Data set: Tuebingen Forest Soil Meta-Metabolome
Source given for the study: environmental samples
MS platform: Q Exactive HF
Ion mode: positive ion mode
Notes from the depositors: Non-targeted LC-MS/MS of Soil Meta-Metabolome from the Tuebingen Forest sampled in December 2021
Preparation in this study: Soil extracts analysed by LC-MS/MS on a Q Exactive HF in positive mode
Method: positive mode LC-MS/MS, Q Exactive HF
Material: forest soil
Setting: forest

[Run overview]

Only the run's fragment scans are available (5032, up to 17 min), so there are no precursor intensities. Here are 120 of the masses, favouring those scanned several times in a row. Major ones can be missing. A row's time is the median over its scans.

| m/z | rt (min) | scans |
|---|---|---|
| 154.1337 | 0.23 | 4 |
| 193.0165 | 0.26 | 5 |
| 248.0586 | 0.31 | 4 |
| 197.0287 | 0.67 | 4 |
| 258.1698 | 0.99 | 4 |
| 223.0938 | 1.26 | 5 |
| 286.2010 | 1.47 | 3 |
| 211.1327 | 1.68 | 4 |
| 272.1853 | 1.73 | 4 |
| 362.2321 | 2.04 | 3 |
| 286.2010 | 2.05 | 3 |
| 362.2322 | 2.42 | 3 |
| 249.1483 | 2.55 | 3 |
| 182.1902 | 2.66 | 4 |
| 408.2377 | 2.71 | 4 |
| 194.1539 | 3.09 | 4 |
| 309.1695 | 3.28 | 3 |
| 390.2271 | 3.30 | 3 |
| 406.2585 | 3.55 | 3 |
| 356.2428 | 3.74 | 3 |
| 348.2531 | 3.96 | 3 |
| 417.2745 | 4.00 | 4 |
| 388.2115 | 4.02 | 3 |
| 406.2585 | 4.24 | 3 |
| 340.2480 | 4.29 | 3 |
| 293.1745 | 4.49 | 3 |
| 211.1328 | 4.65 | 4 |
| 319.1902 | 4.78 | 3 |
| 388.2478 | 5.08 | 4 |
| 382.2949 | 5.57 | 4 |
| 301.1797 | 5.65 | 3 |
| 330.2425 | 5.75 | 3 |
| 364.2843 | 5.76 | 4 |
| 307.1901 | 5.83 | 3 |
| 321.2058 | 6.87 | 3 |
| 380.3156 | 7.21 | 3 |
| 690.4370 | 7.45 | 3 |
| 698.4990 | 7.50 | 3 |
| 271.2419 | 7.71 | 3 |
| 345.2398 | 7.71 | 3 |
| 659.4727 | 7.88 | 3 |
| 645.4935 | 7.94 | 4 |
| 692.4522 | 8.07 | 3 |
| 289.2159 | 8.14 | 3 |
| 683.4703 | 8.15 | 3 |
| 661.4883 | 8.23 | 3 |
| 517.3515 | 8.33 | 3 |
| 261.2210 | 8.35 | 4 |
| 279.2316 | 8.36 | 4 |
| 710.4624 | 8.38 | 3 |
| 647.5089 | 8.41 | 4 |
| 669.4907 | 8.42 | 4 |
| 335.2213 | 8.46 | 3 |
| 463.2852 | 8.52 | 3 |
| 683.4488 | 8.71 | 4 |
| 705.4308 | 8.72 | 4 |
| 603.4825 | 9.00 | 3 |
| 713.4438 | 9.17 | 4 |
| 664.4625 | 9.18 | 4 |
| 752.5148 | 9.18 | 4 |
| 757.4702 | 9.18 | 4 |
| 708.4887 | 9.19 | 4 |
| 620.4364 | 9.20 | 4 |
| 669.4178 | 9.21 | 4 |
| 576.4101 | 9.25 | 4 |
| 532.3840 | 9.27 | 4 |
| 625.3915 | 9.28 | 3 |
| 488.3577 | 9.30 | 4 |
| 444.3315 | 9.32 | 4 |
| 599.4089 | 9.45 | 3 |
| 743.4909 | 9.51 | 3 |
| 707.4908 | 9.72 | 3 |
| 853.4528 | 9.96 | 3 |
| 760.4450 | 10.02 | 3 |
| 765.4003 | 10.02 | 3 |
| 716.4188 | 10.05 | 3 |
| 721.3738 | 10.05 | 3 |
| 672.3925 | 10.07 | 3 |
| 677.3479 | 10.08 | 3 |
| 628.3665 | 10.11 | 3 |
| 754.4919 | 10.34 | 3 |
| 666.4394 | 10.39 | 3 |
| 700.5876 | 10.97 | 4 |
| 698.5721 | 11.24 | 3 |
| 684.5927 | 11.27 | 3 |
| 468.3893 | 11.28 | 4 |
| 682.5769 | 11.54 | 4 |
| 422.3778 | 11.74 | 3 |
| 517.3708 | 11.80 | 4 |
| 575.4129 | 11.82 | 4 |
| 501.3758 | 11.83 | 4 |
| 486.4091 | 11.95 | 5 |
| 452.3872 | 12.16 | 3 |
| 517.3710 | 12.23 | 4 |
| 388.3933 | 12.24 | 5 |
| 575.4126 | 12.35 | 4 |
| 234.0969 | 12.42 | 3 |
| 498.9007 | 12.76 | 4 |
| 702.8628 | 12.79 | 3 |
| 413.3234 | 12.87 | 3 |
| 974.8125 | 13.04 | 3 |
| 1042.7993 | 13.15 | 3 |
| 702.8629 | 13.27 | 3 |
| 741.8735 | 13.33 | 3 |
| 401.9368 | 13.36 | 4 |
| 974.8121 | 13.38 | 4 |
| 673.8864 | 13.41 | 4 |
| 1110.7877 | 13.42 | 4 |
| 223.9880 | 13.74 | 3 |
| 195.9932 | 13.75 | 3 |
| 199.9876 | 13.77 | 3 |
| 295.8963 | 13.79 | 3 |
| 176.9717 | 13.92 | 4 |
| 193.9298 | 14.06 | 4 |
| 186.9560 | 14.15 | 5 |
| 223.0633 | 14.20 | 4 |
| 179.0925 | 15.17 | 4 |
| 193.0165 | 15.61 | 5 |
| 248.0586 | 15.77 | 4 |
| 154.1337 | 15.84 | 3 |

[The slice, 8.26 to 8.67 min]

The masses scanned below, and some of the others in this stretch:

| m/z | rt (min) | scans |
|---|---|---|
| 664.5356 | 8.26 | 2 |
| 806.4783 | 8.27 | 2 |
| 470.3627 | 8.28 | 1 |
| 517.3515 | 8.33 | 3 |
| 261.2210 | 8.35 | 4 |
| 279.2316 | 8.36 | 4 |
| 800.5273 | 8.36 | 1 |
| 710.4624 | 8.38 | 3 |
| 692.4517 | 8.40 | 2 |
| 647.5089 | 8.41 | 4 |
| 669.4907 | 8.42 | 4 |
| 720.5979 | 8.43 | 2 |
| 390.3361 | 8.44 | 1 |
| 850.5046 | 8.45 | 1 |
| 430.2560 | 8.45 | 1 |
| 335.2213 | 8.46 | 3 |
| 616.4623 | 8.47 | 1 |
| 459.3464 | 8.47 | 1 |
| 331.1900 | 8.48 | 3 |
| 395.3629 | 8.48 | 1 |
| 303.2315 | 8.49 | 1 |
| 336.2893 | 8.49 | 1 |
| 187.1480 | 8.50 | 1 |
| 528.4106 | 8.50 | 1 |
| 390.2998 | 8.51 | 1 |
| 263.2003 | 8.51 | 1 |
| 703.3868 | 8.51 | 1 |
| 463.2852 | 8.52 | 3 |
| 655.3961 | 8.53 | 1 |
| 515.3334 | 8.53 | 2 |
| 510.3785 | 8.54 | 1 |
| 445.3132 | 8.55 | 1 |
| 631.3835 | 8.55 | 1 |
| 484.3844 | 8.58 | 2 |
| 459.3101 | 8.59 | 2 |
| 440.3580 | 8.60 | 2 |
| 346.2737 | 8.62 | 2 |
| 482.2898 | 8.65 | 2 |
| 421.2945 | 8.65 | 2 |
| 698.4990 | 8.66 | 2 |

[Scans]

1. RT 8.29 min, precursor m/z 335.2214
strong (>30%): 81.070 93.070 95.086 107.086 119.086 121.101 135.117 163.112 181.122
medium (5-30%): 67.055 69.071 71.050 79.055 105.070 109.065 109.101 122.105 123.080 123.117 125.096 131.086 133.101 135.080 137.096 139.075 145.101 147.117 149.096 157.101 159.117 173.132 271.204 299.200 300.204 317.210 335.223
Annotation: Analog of 7-ethenyl-1,4a,7-trimethyl-6-oxo-2,3,4,8,8a,9,10,10a-octahydrophenanthrene-1-carboxylic acid (C=CC1(C)CC2CCC3C(C)(C(=O)O)CCCC3(C)C2=CC1=O); mass difference +18.0106, +H2O. Ion formula C20H31O4+. The formula is firmer than the structure.
Annotated peaks:
- 67.055: C5H7+
- 69.071: C5H9+
- 79.055: C6H7+
- 81.070: C6H9+
- 93.070: C7H9+
- 95.086: C7H11+
- 105.070: C8H9+
- 107.086: C8H11+
- 109.065: C7H9O+
- 109.101: C8H13+
- 119.086: C9H11+
- 123.080: C8H11O+
- 125.096: C8H13O+
- 135.080: C9H11O+
- 137.096: C9H13O+ (loss of C11H18O3)
- 139.075: C8H11O2+ (loss of C12H20O2)
- 163.112: C11H15O+ (loss of C9H16O3)
- 181.122: C11H17O2+ (loss of C9H14O2)
- 335.223: precursor

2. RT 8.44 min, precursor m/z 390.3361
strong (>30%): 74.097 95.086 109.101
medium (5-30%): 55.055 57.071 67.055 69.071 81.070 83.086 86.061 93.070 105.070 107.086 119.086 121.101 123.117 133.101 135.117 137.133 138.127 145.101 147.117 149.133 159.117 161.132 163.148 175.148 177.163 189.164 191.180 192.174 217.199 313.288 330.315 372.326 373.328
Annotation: Ion formula C25H44NO2+; adduct and structure open. Class: Prenol lipids.
Annotated peaks:
- 55.055: C4H7+
- 57.071: C4H9+
- 67.055: C5H7+
- 69.071: C5H9+
- 74.097: C4H12N+
- 81.070: C6H9+
- 83.086: C6H11+
- 86.061: C4H8NO+
- 93.070: C7H9+
- 95.086: C7H11+
- 105.070: C8H9+
- 107.086: C8H11+
- 109.101: C8H13+
- 119.086: C9H11+
- 137.133: C10H17+
- 138.127: C9H16N+
- 149.133: C11H17+
- 161.132: C12H17+
- 163.148: C12H19+
- 175.148: C13H19+
- 177.163: C13H21+
- 189.164: C14H21+
- 191.180: C14H23+ (loss of C11H21NO2)
- 372.326: C25H42NO+ (loss of H2O)

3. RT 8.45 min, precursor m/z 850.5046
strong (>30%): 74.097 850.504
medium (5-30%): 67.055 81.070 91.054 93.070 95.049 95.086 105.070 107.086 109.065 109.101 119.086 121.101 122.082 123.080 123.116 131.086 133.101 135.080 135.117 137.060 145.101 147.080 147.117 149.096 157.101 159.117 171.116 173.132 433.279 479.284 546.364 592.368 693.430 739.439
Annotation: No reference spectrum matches. Formula: undetermined. Small ions: 135.080 C9H11O+, 123.080 C8H11O+, 122.082 C4H12NO3+, 119.086 C9H11+, 109.101 C8H13+, 109.065 C7H9O+, 107.086 C8H11+, 105.070 C8H9+, 95.086 C7H11+, 95.049 C6H7O+, 93.070 C7H9+, 91.054 C7H7+, 81.070 C6H9+, 74.097 C4H12N+. Possible markers: 91.054 (benzyl or tropylium).

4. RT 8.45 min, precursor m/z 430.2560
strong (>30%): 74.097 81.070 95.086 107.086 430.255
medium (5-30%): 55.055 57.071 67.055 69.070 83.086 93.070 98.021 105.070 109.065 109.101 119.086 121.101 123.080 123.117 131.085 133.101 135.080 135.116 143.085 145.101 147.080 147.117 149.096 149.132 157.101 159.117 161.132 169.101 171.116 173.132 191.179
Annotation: Ion formula probably C23H37NNaO5+. Another ion of the same compound would help confirm this.
Annotated peaks:
- 55.055: C4H7+
- 57.071: C4H9+
- 67.055: C5H7+
- 69.070: C5H9+
- 74.097: C4H12N+
- 81.070: C6H9+
- 83.086: C6H11+
- 93.070: C7H9+
- 95.086: C7H11+
- 98.021: C2H5NNaO2+
- 105.070: C8H9+
- 107.086: C8H11+
- 109.065: C7H9O+
- 109.101: C8H13+
- 119.086: C9H11+
- 123.080: C8H11O+
- 135.080: C9H11O+
- 143.085: C11H11+
- 149.132: C11H17+
- 161.132: C12H17+
- 169.101: C13H13+
- 191.179: C14H23+
- 430.255: precursor

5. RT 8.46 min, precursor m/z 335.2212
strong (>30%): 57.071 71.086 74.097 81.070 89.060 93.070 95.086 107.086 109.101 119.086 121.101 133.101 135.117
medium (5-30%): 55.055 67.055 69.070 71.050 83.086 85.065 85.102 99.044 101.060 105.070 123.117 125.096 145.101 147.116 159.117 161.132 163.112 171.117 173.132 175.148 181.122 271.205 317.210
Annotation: C20H31O4+; most likely C20H30O4 as [M+H]+. No structure assigned.
Annotated peaks:
- 55.055: C4H7+
- 57.071: C4H9+
- 67.055: C5H7+
- 69.070: C5H9+
- 71.050: C4H7O+
- 71.086: C5H11+
- 81.070: C6H9+
- 83.086: C6H11+
- 85.065: C5H9O+
- 85.102: C6H13+
- 93.070: C7H9+
- 95.086: C7H11+
- 99.044: C5H7O2+
- 101.060: C5H9O2+
- 105.070: C8H9+
- 107.086: C8H11+
- 109.101: C8H13+
- 119.086: C9H11+
- 125.096: C8H13O+
- 161.132: C12H17+ (loss of C8H14O4)
- 163.112: C11H15O+ (loss of C9H16O3)
- 175.148: C13H19+ (loss of C7H12O4)
- 181.122: C11H17O2+ (loss of C9H14O2)
- 271.205: C19H27O+ (loss of CH2O2 + H2O)

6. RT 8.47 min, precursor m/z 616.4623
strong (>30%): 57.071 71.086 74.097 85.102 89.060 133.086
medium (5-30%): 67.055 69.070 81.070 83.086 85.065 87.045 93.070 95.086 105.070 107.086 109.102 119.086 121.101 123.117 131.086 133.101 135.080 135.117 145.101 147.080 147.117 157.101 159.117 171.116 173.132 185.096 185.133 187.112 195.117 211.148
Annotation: Ion formula probably C30H66NO11+.
Annotated peaks:
- 57.071: C4H9+
- 67.055: C5H7+
- 69.070: C5H9+
- 71.086: C5H11+
- 81.070: C6H9+
- 83.086: C6H11+
- 85.065: C5H9O+
- 85.102: C6H13+
- 87.045: C4H7O2+
- 89.060: C4H9O2+
- 93.070: C7H9+
- 95.086: C7H11+
- 105.070: C8H9+
- 107.086: C8H11+
- 109.102: C8H13+
- 119.086: C9H11+
- 135.080: C9H11O+
- 185.096: C13H13O+
- 185.133: C14H17+
- 187.112: C13H15O+
- 195.117: C15H15+
- 211.148: C16H19+

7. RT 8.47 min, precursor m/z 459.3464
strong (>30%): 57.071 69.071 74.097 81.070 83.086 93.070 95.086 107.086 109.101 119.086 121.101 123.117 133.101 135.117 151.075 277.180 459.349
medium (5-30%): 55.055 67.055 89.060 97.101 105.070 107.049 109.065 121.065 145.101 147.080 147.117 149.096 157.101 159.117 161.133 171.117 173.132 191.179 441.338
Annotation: Ion formula C29H47O4+; adduct and structure open.
Annotated peaks:
- 55.055: C4H7+
- 57.071: C4H9+
- 67.055: C5H7+
- 69.071: C5H9+
- 81.070: C6H9+
- 83.086: C6H11+
- 93.070: C7H9+
- 95.086: C7H11+
- 97.101: C7H13+
- 105.070: C8H9+
- 107.049: C7H7O+
- 107.086: C8H11+
- 109.065: C7H9O+
- 109.101: C8H13+
- 119.086: C9H11+
- 121.065: C8H9O+
- 151.075: C9H11O2+
- 161.133: C12H17+
- 191.179: C14H23+
- 277.180: C17H25O3+ (loss of C12H22O)
- 459.349: precursor

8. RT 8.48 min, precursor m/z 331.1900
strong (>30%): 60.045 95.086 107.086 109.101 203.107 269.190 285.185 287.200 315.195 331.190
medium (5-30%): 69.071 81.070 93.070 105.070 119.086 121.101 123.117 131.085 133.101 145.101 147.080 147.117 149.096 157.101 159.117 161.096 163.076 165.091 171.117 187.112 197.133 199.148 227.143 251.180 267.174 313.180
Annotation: Ion formula C20H27O4+; adduct and structure open.
Annotated peaks:
- 69.071: C5H9+
- 81.070: C6H9+
- 93.070: C7H9+
- 95.086: C7H11+
- 105.070: C8H9+
- 107.086: C8H11+
- 109.101: C8H13+
- 119.086: C9H11+
- 161.096: C11H13O+ (loss of C9H14O3)
- 163.076: C10H11O2+ (loss of C10H16O2)
- 165.091: C10H13O2+ (loss of C10H14O2)
- 187.112: C13H15O+ (loss of C7H12O3)
- 197.133: C15H17+ (loss of C5H10O4)
- 199.148: C15H19+ (loss of C5H8O4)
- 203.107: C13H15O2+ (loss of C7H12O2)
- 227.143: C16H19O+ (loss of C4H8O3)
- 251.180: C19H23+ (loss of CH4O4)
- 269.190: C19H25O+ (loss of CH2O3)
- 285.185: C19H25O2+ (loss of CH2O2)
- 287.200: C19H27O2+ (loss of CO2)
- 313.180: C20H25O3+ (loss of H2O)
- 331.190: precursor

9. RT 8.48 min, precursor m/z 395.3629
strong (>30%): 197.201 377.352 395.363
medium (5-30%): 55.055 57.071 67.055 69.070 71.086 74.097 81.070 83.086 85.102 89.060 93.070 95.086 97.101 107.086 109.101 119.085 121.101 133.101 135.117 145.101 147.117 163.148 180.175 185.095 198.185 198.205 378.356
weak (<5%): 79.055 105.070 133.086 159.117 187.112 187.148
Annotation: Ion formula probably C24H47N2O2+.
Annotated peaks:
- 55.055: C4H7+
- 57.071: C4H9+
- 67.055: C5H7+
- 69.070: C5H9+
- 71.086: C5H11+
- 74.097: C4H12N+
- 79.055: C6H7+
- 81.070: C6H9+
- 83.086: C6H11+
- 85.102: C6H13+
- 93.070: C7H9+
- 95.086: C7H11+
- 97.101: C7H13+
- 105.070: C8H9+
- 107.086: C8H11+
- 109.101: C8H13+
- 119.085: C9H11+
- 163.148: C12H19+
- 180.175: C12H22N+
- 187.112: C13H15O+
- 187.148: C14H19+
- 197.201: C12H25N2+ (loss of C12H22O2)
- 198.185: C12H24NO+ (loss of C12H23NO)
- 395.363: precursor

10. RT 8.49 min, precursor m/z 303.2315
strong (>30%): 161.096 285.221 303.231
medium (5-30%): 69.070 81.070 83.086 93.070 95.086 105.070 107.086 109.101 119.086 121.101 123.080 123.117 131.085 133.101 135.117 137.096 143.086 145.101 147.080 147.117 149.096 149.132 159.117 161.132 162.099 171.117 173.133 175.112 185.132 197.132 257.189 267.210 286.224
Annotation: Ion formula C20H31O2+; adduct and structure open.
Ranked candidates for C20H30O2 [M+H]+:
- 0.12 Norethandrolone, CCC1(O)CCC2C3CCC4=CC(=O)CCC4C3CCC21C
- 0.88 none of these
Annotated peaks:
- 69.070: C5H9+
- 81.070: C6H9+
- 83.086: C6H11+
- 93.070: C7H9+
- 95.086: C7H11+
- 105.070: C8H9+ (loss of C12H22O2)
- 107.086: C8H11+ (loss of C12H20O2)
- 109.101: C8H13+ (loss of C12H18O2)
- 119.086: C9H11+ (loss of C11H20O2)
- 123.080: C8H11O+ (loss of C12H20O)
- 137.096: C9H13O+ (loss of C11H18O)
- 143.086: C11H11+ (loss of C9H20O2)
- 149.132: C11H17+ (loss of C9H14O2)
- 161.096: C11H13O+ (loss of C9H18O)
- 175.112: C12H15O+ (loss of C8H16O)
- 185.132: C14H17+ (loss of C6H14O2)
- 285.221: C20H29O+ (loss of H2O)
- 303.231: precursor

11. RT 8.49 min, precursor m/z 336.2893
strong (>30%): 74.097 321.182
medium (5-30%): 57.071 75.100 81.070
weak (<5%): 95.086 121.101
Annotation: Ion formula C21H38NO2+; adduct and structure open.
Annotated peaks:
- 57.071: C4H9+
- 81.070: C6H9+
- 95.086: C7H11+

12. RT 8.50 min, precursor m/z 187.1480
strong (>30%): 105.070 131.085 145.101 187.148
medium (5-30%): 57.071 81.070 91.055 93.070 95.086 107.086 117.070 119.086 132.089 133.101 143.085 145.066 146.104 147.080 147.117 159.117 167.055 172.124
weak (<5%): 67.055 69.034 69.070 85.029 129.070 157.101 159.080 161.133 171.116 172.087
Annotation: Ion formula C14H19+; adduct and structure open.
Annotated peaks:
- 57.071: C4H9+ (loss of C10H10)
- 67.055: C5H7+ (loss of C9H12)
- 69.070: C5H9+ (loss of C9H10)
- 81.070: C6H9+ (loss of C8H10)
- 91.055: C7H7+ (loss of C7H12)
- 93.070: C7H9+ (loss of C7H10)
- 95.086: C7H11+ (loss of C7H8)
- 105.070: C8H9+ (loss of C6H10)
- 107.086: C8H11+ (loss of C6H8)
- 117.070: C9H9+ (loss of C5H10)
- 119.086: C9H11+ (loss of C5H8)
- 129.070: C10H9+ (loss of C4H10)
- 143.085: C11H11+ (loss of C3H8)
- 161.133: C12H17+ (loss of C2H2)
- 172.124: C13H16+•
- 187.148: precursor

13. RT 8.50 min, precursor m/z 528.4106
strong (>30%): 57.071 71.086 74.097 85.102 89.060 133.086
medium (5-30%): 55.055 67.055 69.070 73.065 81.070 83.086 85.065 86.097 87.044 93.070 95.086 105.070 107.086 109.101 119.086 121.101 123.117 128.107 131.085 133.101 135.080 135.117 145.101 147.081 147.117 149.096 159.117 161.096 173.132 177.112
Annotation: Ion formula probably C26H58NO9+.
Annotated peaks:
- 55.055: C4H7+
- 57.071: C4H9+
- 67.055: C5H7+
- 69.070: C5H9+
- 71.086: C5H11+
- 73.065: C4H9O+
- 81.070: C6H9+
- 83.086: C6H11+
- 85.065: C5H9O+
- 85.102: C6H13+
- 87.044: C4H7O2+
- 89.060: C4H9O2+
- 93.070: C7H9+
- 95.086: C7H11+
- 105.070: C8H9+
- 107.086: C8H11+
- 109.101: C8H13+
- 119.086: C9H11+
- 135.080: C9H11O+
- 161.096: C11H13O+
- 177.112: C8H17O4+

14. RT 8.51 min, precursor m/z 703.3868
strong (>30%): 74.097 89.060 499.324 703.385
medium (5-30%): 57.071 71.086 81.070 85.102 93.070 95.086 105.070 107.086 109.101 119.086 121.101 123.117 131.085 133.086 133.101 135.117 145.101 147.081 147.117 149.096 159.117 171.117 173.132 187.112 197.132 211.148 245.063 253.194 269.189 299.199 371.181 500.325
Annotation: C33H60NaO14+; most likely C33H60O14 as [M+Na]+. No structure assigned. Another ion of the same compound would help confirm this.
Annotated peaks:
- 57.071: C4H9+
- 71.086: C5H11+
- 81.070: C6H9+
- 85.102: C6H13+
- 89.060: C4H9O2+
- 93.070: C7H9+
- 95.086: C7H11+
- 105.070: C8H9+
- 107.086: C8H11+
- 109.101: C8H13+
- 119.086: C9H11+
- 187.112: C13H15O+
- 197.132: C15H17+
- 211.148: C16H19+
- 245.063: C8H14NaO7+
- 299.199: C18H28NaO2+
- 499.324: C25H48NaO8+
- 703.385: precursor

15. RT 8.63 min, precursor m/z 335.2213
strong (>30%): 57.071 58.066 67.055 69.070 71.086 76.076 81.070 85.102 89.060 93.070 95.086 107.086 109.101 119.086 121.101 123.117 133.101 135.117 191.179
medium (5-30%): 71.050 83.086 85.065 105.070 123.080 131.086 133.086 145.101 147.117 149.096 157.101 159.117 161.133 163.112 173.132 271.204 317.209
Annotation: C20H31O4+; most likely C20H30O4 as [M+H]+. No structure assigned.
Annotated peaks:
- 57.071: C4H9+
- 67.055: C5H7+
- 69.070: C5H9+
- 71.050: C4H7O+
- 71.086: C5H11+
- 81.070: C6H9+
- 83.086: C6H11+
- 85.065: C5H9O+
- 85.102: C6H13+
- 93.070: C7H9+
- 95.086: C7H11+
- 105.070: C8H9+
- 107.086: C8H11+
- 109.101: C8H13+
- 119.086: C9H11+
- 123.080: C8H11O+
- 161.133: C12H17+ (loss of C8H14O4)
- 163.112: C11H15O+ (loss of C9H16O3)
- 191.179: C14H23+ (loss of C6H8O4)

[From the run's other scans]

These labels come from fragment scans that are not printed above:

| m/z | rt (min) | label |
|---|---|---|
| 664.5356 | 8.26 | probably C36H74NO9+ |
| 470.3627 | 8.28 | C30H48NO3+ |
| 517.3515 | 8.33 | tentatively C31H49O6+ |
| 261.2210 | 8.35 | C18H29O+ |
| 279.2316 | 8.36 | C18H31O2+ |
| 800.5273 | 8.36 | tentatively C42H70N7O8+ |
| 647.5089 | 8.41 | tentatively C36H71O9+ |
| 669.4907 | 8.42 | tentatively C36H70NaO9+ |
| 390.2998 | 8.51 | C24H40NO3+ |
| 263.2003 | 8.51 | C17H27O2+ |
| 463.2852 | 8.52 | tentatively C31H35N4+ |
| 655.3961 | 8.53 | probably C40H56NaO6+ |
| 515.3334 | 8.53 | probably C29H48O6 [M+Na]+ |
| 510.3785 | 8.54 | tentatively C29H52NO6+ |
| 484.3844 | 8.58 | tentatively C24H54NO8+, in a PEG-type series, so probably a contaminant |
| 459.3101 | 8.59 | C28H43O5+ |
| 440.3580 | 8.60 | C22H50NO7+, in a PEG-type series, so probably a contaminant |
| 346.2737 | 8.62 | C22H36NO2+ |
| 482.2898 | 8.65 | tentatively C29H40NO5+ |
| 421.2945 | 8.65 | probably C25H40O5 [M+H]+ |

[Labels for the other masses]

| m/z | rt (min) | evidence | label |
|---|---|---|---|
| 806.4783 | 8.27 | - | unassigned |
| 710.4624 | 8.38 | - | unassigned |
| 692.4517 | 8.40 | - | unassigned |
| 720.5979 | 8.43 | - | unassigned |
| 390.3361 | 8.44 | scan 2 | C25H44NO2+ |
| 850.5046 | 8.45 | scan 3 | unassigned |
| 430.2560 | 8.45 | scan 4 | tentatively C23H37NNaO5+ |
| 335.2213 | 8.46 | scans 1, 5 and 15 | probably C20H30O4 [M+H]+ |
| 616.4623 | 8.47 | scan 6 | tentatively C30H66NO11+, in a PEG-type series, so probably a contaminant |
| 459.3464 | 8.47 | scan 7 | C29H47O4+ |
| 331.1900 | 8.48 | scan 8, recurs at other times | C20H27O4+ (perhaps background, or a peak's tail) |
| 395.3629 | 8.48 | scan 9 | tentatively C24H47N2O2+ |
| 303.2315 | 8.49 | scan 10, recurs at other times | C20H31O2+ (perhaps background, or a peak's tail) |
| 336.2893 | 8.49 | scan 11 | C21H38NO2+ |
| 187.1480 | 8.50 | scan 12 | C14H19+ |
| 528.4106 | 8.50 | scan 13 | tentatively C26H58NO9+, in a PEG-type series, so probably a contaminant |
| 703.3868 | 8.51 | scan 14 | probably C33H60O14 [M+Na]+ |
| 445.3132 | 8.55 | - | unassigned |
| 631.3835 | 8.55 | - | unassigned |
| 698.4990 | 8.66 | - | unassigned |